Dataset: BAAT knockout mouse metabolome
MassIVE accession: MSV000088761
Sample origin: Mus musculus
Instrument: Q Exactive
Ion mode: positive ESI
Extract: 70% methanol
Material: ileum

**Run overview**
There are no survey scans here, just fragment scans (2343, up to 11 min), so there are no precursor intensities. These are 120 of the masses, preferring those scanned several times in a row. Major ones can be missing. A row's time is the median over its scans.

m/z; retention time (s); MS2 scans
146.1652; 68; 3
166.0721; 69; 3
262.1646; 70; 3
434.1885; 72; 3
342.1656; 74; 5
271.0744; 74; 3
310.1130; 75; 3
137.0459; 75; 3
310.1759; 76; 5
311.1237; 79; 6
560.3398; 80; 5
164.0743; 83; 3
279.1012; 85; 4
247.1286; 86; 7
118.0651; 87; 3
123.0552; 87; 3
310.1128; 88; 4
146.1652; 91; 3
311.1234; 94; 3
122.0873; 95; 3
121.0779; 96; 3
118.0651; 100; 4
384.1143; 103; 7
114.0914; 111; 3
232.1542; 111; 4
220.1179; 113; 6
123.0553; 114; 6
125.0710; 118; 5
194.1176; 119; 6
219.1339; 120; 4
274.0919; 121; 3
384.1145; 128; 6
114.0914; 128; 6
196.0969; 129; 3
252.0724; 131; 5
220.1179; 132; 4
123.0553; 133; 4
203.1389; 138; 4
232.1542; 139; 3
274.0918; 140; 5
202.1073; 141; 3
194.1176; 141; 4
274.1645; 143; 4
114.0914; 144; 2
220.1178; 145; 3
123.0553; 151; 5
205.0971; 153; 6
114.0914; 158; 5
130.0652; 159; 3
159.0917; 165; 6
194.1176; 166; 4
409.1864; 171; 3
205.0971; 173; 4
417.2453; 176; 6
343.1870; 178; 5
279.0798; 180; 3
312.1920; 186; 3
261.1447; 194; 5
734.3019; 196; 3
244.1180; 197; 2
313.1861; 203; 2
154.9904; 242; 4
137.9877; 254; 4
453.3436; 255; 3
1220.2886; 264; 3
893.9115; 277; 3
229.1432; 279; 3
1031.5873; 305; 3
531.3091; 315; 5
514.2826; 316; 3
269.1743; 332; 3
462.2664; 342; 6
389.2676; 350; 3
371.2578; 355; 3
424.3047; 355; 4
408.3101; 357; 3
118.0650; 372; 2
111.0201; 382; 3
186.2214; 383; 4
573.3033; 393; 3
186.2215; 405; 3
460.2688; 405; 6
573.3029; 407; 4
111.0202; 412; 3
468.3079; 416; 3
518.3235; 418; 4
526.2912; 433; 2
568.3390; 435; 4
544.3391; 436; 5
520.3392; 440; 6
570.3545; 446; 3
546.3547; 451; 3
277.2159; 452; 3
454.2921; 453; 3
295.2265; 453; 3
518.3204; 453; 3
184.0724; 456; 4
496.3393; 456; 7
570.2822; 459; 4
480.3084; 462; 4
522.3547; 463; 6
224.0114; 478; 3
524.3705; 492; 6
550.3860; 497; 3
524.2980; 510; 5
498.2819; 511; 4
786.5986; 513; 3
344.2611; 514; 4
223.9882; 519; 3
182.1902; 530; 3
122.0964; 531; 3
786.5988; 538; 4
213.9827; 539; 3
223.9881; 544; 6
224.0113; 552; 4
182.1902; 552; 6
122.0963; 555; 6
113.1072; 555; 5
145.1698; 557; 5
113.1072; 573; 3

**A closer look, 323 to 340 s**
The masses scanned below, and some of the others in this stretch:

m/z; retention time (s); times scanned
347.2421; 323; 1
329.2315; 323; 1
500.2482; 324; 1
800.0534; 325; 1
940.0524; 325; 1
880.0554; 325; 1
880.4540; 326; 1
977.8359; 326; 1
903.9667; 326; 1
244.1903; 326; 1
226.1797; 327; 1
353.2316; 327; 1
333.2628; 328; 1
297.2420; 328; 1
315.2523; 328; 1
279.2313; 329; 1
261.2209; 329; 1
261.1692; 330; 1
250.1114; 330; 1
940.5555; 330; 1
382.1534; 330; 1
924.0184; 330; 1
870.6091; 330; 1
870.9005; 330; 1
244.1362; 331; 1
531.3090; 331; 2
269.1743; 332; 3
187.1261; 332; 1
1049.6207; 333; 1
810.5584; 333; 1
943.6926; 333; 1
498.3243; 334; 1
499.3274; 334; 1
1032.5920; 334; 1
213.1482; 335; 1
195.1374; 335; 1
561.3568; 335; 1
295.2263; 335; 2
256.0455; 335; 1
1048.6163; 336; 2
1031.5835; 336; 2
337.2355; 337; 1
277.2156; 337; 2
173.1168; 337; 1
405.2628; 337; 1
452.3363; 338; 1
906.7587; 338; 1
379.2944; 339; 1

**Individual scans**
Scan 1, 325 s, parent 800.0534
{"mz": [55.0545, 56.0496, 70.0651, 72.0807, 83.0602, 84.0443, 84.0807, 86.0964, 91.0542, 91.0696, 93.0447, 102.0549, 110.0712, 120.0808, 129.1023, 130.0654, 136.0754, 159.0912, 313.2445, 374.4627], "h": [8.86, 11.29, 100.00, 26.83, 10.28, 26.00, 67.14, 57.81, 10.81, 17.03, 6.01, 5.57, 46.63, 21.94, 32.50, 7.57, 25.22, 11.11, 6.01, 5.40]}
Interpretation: Fragments with one fitting formula: 129.1023 C6H13N2O+, 110.0712 C5H8N3+, 86.0964 C5H12N+, 84.0807 C5H10N+, 70.0651 C4H8N+.

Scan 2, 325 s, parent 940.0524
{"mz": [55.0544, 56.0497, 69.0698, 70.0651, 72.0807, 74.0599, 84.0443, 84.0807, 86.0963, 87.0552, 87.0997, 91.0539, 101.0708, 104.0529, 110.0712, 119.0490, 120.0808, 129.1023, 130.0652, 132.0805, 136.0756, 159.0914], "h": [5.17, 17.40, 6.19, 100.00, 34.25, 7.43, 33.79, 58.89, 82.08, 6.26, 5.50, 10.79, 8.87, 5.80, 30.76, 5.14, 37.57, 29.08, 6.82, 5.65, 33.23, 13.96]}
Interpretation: Fragments with one fitting formula: 120.0808 C8H10N+, 86.0963 C5H12N+, 84.0807 C5H10N+, 72.0807 C4H10N+, 70.0651 C4H8N+.

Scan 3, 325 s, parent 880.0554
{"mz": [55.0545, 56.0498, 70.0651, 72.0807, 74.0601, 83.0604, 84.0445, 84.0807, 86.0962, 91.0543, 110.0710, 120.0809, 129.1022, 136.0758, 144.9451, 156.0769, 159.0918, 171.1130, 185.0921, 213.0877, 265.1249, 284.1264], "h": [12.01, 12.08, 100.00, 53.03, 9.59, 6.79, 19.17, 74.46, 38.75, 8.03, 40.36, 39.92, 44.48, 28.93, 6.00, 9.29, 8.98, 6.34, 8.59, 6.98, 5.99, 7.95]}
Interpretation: Fragments with one fitting formula: 129.1022 C6H13N2O+, 110.0710 C5H8N3+, 84.0807 C5H10N+, 72.0807 C4H10N+, 70.0651 C4H8N+.

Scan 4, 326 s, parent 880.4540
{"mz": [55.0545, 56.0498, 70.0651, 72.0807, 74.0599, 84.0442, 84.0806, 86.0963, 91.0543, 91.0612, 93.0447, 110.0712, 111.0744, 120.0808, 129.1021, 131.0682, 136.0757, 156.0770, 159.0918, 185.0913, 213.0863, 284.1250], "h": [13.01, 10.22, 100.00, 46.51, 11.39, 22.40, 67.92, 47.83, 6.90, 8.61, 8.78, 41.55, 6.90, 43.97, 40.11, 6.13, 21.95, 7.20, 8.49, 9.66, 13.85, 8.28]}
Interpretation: Fragments with one fitting formula: 120.0808 C8H10N+, 86.0963 C5H12N+, 84.0806 C5H10N+, 72.0807 C4H10N+, 70.0651 C4H8N+.

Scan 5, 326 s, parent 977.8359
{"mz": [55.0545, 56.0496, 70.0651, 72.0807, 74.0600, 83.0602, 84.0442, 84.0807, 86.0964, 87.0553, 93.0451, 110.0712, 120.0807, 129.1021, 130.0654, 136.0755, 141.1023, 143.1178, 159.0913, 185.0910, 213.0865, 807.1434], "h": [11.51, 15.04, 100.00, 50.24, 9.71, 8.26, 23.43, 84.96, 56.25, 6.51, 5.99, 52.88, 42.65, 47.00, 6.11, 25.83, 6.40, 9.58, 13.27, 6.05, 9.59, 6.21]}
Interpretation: Fragments with one fitting formula: 110.0712 C5H8N3+, 86.0964 C5H12N+, 84.0807 C5H10N+, 72.0807 C4H10N+, 70.0651 C4H8N+.

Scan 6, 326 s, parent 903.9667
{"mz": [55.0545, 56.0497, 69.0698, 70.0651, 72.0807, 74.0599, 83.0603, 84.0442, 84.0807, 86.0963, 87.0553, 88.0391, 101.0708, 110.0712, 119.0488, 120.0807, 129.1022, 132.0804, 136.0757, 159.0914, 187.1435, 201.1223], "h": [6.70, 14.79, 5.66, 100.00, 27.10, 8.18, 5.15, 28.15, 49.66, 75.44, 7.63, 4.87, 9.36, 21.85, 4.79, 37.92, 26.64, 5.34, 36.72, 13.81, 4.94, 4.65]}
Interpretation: Fragments with one fitting formula: 136.0757 C8H10NO+, 120.0807 C8H10N+, 86.0963 C5H12N+, 84.0807 C5H10N+, 70.0651 C4H8N+.

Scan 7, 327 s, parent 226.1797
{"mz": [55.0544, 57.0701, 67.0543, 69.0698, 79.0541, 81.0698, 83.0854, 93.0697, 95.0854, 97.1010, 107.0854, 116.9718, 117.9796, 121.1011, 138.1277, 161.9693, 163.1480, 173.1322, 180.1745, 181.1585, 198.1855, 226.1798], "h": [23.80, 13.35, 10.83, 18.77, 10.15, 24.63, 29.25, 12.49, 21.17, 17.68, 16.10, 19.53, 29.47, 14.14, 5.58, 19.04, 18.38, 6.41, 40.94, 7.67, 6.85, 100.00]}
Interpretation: Losses from the precursor: CO to 198.1855, CH3NO to 181.1585, CH2O2 to 180.1745. Ion formula probably C13H24NO2+. Confidence 0.81.
Possible structures for C13H25NO3 [M+H-H2O]+ (probability): 0.11 13-amino-13-oxotridecanoic acid, NC(=O)CCCCCCCCCCCC(=O)O (in silico) | 0.89 none of these

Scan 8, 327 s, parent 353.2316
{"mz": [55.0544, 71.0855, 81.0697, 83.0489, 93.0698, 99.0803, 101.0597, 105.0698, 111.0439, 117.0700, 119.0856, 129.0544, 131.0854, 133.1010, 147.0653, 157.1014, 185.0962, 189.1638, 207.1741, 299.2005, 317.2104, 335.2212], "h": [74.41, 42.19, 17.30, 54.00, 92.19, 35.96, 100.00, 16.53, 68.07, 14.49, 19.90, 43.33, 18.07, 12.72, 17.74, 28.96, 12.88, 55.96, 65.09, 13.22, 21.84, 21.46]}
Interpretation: Losses from the precursor: H2O to 335.2212, 2 H2O to 317.2104, 3 H2O to 299.2005, C6H10O4 to 207.1741. Tentatively PGI2, CCCCCC(O)C=CC1C(O)CC2OC(=CCCCC(=O)O)CC21 or a related isomer (C20H32O5, [M+H]+). Confidence 0.53.

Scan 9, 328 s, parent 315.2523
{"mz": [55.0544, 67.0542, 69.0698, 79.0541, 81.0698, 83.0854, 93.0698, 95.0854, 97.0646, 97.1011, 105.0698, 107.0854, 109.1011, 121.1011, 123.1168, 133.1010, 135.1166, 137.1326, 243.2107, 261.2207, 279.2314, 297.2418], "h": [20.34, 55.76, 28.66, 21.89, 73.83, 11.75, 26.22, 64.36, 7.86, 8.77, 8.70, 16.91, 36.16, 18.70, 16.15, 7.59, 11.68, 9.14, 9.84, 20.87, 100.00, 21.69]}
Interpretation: Losses from the precursor: H2O to 297.2418, 2 H2O to 279.2314, 3 H2O to 261.2207. A weak lead: FA 18:1;O2, C18H34O4, [M+H]+. Confidence 0.55.

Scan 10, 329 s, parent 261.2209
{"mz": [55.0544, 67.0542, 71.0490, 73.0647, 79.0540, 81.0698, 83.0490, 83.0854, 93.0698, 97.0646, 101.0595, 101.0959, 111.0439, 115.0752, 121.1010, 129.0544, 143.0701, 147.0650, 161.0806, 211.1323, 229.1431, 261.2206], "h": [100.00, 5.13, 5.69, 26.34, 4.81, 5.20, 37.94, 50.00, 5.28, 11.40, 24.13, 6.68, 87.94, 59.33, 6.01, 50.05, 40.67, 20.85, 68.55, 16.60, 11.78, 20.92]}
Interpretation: Ion formula probably C18H29O+. Some main peaks are unassigned, so the spectrum may be mixed.

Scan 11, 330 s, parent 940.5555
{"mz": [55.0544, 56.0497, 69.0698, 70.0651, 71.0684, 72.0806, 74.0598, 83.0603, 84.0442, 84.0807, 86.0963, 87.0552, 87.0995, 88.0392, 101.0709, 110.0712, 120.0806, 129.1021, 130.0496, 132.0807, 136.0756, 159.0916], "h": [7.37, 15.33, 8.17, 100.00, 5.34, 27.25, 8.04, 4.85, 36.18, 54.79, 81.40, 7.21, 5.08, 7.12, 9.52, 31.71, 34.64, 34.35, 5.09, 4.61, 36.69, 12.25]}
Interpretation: Fragments with one fitting formula: 136.0756 C8H10NO+, 86.0963 C5H12N+, 84.0807 C5H10N+, 84.0442 C4H6NO+, 70.0651 C4H8N+.

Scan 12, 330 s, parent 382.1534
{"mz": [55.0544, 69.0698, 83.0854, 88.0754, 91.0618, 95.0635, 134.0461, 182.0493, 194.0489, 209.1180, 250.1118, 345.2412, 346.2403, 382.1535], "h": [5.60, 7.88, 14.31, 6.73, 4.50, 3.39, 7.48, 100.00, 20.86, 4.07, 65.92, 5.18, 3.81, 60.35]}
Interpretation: Losses from the precursor: C5H8O4 to 250.1118. [M+H]+ of C16H23N5O4S, probably CSc1nc(NCC=C(C)C)c2ncn(C3OC(CO)C(O)C3O)c2n1. Confidence 0.77. Likely class: Purine nucleosides.
Possible structures for C16H23N5O4S [M+H]+ (probability): 0.77 CSc1nc(NCC=C(C)C)c2ncn(C3OC(CO)C(O)C3O)c2n1 | 0.23 none of these

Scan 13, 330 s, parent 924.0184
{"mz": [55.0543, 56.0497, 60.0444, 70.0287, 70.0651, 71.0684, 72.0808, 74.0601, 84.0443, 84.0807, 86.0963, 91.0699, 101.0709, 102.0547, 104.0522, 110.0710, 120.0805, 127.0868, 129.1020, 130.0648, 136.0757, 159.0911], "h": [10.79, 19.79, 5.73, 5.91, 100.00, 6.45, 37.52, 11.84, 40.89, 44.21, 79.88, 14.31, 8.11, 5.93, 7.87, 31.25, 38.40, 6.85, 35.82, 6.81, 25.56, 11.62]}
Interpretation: Fragments with one fitting formula: 120.0805 C8H10N+, 86.0963 C5H12N+, 84.0807 C5H10N+, 84.0443 C4H6NO+, 70.0651 C4H8N+.

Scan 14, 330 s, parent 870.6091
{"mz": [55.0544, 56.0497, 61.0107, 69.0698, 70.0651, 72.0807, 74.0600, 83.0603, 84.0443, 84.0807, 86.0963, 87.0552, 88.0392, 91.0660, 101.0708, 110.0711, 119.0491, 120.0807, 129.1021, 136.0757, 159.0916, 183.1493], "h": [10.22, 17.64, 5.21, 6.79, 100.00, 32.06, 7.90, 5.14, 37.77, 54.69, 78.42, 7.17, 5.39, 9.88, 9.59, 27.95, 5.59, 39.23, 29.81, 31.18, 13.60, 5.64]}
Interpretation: Fragments with one fitting formula: 120.0807 C8H10N+, 86.0963 C5H12N+, 84.0807 C5H10N+, 84.0443 C4H6NO+, 70.0651 C4H8N+.

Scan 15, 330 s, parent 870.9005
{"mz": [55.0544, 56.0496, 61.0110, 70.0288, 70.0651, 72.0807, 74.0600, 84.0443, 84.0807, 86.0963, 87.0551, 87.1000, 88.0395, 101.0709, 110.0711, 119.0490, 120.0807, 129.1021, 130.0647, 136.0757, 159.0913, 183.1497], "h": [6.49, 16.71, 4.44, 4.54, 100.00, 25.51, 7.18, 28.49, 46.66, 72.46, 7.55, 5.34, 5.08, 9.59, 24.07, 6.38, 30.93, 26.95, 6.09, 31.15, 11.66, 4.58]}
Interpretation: Fragments with one fitting formula: 136.0757 C8H10NO+, 120.0807 C8H10N+, 86.0963 C5H12N+, 84.0807 C5H10N+, 70.0651 C4H8N+.

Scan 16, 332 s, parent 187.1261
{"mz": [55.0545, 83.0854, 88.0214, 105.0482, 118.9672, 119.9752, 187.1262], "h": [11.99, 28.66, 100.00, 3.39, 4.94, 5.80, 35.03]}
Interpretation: [M+H]+ of C9H18N2S, probably 3-cyclohexyl-1,1-dimethylthiourea, CN(C)C(=S)NC1CCCCC1. Confidence 0.73. Likely class: Thioureas.
Possible structures for C9H18N2S [M+H]+ (probability): 0.73 3-cyclohexyl-1,1-dimethylthiourea, CN(C)C(=S)NC1CCCCC1 | 0.27 none of these

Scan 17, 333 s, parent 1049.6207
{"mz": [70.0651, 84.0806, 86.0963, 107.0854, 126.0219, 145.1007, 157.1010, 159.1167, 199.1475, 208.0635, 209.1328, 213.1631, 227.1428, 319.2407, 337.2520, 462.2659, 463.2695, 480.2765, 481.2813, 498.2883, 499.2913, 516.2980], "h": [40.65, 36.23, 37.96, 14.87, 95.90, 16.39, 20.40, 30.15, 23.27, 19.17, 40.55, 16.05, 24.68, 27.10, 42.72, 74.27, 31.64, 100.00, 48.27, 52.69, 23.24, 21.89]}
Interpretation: Fragments with one fitting formula: 159.1167 C12H15+, 157.1010 C12H13+, 86.0963 C5H12N+, 84.0806 C5H10N+, 70.0651 C4H8N+.

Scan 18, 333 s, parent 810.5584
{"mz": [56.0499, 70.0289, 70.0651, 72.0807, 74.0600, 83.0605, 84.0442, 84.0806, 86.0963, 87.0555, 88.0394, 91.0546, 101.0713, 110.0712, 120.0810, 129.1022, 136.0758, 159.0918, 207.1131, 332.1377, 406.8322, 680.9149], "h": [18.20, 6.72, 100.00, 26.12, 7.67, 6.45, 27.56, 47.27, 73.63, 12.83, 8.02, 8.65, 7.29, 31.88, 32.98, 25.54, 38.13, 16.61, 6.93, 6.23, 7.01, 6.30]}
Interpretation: Fragments with one fitting formula: 136.0758 C8H10NO+, 120.0810 C8H10N+, 86.0963 C5H12N+, 84.0806 C5H10N+, 70.0651 C4H8N+.

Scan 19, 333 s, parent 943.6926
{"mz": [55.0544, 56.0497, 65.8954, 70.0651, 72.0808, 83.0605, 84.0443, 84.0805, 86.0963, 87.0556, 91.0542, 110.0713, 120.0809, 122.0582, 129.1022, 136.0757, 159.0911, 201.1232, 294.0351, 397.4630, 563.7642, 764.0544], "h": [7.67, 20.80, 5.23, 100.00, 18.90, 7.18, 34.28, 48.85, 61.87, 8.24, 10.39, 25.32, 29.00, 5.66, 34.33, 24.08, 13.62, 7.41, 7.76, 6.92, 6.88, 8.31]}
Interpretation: Fragments with one fitting formula: 129.1022 C6H13N2O+, 86.0963 C5H12N+, 84.0805 C5H10N+, 84.0443 C4H6NO+, 70.0651 C4H8N+.

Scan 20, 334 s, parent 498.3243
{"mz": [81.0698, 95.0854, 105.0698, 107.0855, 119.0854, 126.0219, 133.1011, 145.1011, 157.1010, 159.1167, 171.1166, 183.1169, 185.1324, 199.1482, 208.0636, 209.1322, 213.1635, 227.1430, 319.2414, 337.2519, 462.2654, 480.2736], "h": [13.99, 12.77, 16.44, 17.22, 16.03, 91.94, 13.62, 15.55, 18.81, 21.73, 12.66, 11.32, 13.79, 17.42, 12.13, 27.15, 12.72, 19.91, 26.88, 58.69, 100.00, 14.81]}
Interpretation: Ion formula probably C27H48NO5S+. Confidence 0.55.
Possible structures for C27H47NO5S [M+H]+ (probability): 0.05 CC(CCC(=O)NCCS(=O)(=O)O)C1CCC2C3CC(C)C4CC(O)CCC4(C)C3CCC12C | 0.04 CC1CCC2(C)C(C1)CC(O)C1C2CCC2(C)C(C(C)CCC(=O)NCCS(=O)(=O)O)CCC12 | 0.04 COC1CCC2(C)C(CCC3C2CCC2(C)C(C(C)CCC(=O)NCCS(=O)(=O)O)CCC32)C1 (in silico) | 0.04 CC1CC2CC(O)CCC2(C)C2CCC3(C)C(C(C)CCC(=O)NCCS(=O)(=O)O)CCC3C12 (in silico) | 0.04 CC(CCC(=O)NCCS(=O)(=O)O)C1CCC2C1(C)CCC1C3(C)CCCCC3CC(O)C12C | 0.79 none of these

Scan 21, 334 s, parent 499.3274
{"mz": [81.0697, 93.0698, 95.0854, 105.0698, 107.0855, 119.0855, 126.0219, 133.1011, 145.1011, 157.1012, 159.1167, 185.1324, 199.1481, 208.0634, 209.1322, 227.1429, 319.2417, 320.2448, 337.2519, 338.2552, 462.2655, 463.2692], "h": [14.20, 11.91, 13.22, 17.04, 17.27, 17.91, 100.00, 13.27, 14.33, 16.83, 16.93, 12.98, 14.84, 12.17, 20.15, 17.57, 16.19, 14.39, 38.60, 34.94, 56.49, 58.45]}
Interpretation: Ion C27H48NO5S+, likely [M+H]+ of C27H47NO5S; structure open. Confidence 0.90. Likely class: Steroids and steroid derivatives. What was isolated is the M+1 isotope of that ion.

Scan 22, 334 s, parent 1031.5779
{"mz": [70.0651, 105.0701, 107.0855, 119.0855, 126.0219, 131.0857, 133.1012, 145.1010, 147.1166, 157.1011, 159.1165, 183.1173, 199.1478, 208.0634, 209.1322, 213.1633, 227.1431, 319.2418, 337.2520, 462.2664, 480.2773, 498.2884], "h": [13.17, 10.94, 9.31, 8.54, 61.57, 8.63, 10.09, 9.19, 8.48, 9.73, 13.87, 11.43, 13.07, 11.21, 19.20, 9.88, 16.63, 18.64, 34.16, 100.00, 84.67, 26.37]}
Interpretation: Fragments with one fitting formula: 159.1165 C12H15+, 157.1011 C12H13+, 133.1012 C10H13+, 105.0701 C8H9+, 70.0651 C4H8N+.

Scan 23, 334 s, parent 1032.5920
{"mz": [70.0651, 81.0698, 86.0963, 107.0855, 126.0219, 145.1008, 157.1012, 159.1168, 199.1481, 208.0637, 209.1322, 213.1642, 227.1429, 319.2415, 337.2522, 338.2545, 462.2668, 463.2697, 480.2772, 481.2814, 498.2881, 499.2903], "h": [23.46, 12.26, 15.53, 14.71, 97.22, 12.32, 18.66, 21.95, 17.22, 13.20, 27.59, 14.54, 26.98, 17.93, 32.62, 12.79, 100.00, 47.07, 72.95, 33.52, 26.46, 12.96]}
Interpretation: Ion formula C52H91N2O14S2+; adduct and structure open. What was isolated is the M+1 isotope of that ion. Confidence 0.95.

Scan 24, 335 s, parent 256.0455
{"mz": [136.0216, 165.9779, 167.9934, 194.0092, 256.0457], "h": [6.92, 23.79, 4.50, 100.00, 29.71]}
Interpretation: Fragments: 194.0092 C9H8NS2+, 167.9934 C7H6NS2+, 165.9779 C7H4NS2+, 136.0216 C7H6NS+. [M+H]+ of C11H13NO2S2, probably 2-[2-(1,3-benzothiazol-2-ylsulfanyl)ethoxy]ethanol, OCCOCCSc1nc2ccccc2s1. Confidence 0.79. Likely class: Benzothiazoles.
Possible structures for C11H13NO2S2 [M+H]+ (probability): 0.79 2-[2-(1,3-benzothiazol-2-ylsulfanyl)ethoxy]ethanol, OCCOCCSc1nc2ccccc2s1 | 0.21 none of these

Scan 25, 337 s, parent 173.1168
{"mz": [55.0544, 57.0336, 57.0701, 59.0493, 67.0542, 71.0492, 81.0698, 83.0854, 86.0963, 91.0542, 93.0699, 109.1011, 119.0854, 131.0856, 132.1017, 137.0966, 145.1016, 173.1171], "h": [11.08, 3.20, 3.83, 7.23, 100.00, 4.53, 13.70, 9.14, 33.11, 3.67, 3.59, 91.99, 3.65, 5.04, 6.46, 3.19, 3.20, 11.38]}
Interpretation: Losses from the precursor: CH2O2 + H2O to 109.1011. Fragments with one fitting formula: 109.1011 C8H13+, 83.0854 C6H11+, 81.0698 C6H9+, 67.0542 C5H7+, 55.0544 C4H7+.

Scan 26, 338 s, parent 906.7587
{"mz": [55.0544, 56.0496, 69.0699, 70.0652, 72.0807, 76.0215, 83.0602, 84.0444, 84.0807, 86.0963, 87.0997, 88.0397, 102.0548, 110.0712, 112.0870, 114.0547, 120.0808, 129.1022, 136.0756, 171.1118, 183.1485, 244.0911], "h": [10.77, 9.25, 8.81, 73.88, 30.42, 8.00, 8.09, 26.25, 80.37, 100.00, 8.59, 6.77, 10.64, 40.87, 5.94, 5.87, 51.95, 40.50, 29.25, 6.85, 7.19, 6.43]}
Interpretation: Fragments with one fitting formula: 120.0808 C8H10N+, 110.0712 C5H8N3+, 86.0963 C5H12N+, 84.0807 C5H10N+, 70.0652 C4H8N+.

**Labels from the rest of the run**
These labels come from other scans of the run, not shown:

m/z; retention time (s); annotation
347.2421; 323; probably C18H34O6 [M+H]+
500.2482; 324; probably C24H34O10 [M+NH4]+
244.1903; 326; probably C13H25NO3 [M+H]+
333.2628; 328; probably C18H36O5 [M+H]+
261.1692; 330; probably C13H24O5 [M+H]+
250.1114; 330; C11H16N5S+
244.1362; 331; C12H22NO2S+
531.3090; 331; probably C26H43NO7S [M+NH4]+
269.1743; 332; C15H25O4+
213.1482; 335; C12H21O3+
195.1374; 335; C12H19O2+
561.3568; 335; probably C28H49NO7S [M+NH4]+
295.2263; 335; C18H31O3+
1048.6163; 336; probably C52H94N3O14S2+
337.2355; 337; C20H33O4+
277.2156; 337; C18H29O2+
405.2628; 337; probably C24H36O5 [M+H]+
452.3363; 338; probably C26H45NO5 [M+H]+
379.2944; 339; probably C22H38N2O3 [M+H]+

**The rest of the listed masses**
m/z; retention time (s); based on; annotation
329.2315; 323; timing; probably [M+H-H2O]+ of the molecule that gives 347.2421 (C18H34O6)
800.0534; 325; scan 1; unlabelled
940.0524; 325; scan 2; unlabelled
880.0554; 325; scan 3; unlabelled
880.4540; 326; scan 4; unlabelled
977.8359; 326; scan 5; unlabelled
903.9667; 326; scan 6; unlabelled
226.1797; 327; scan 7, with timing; probably [M+H-H2O]+ of the molecule that gives 244.1903 (C13H25NO3)
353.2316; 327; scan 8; tentatively PGI2 or an isomer, C20H32O5 [M+H]+
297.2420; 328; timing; probably [M+H-H2O]+ of the molecule that gives 315.2523 (tentatively FA 18:1;O2)
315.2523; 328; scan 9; tentatively FA 18:1;O2, C18H34O4 [M+H]+
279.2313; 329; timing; probably [M+H-2H2O]+ of the molecule that gives 315.2523 (tentatively FA 18:1;O2)
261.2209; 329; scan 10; tentatively C18H29O+ (the spectrum may be mixed)
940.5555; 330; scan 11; unlabelled
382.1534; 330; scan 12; likely CSc1nc(NCC=C(C)C)c2ncn(C3OC(CO)C(O)C3O)c2n1, C16H23N5O4S [M+H]+
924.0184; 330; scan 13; unlabelled
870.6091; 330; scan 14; unlabelled
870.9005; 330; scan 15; unlabelled
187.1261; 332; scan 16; likely 3-cyclohexyl-1,1-dimethylthiourea, C9H18N2S [M+H]+
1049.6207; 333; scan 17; unlabelled
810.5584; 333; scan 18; unlabelled
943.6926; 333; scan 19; unlabelled
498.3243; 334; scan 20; tentatively C27H48NO5S+
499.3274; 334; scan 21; perhaps an isotope peak of C27H48NO5S+
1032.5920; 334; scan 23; perhaps an isotope peak of C52H91N2O14S2+
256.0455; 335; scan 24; likely 2-[2-(1,3-benzothiazol-2-ylsulfanyl)ethoxy]ethanol, C11H13NO2S2 [M+H]+, usually a lab contaminant
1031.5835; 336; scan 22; unlabelled
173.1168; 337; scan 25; unlabelled
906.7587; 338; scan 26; unlabelled

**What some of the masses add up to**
- At 323 s, 2 masses probably come from one molecule, C18H34O6: 347.2421 [M+H]+ and 329.2315 [M+H-H2O]+.
- At 326 s, 2 masses probably come from one molecule, C13H25NO3: 244.1903 [M+H]+ and 226.1797 [M+H-H2O]+.
- At 328 s, 3 masses probably come from one molecule, tentatively FA 18:1;O2 (C18H34O4): 315.2523 [M+H]+, 297.2420 [M+H-H2O]+ and 279.2313 [M+H-2H2O]+.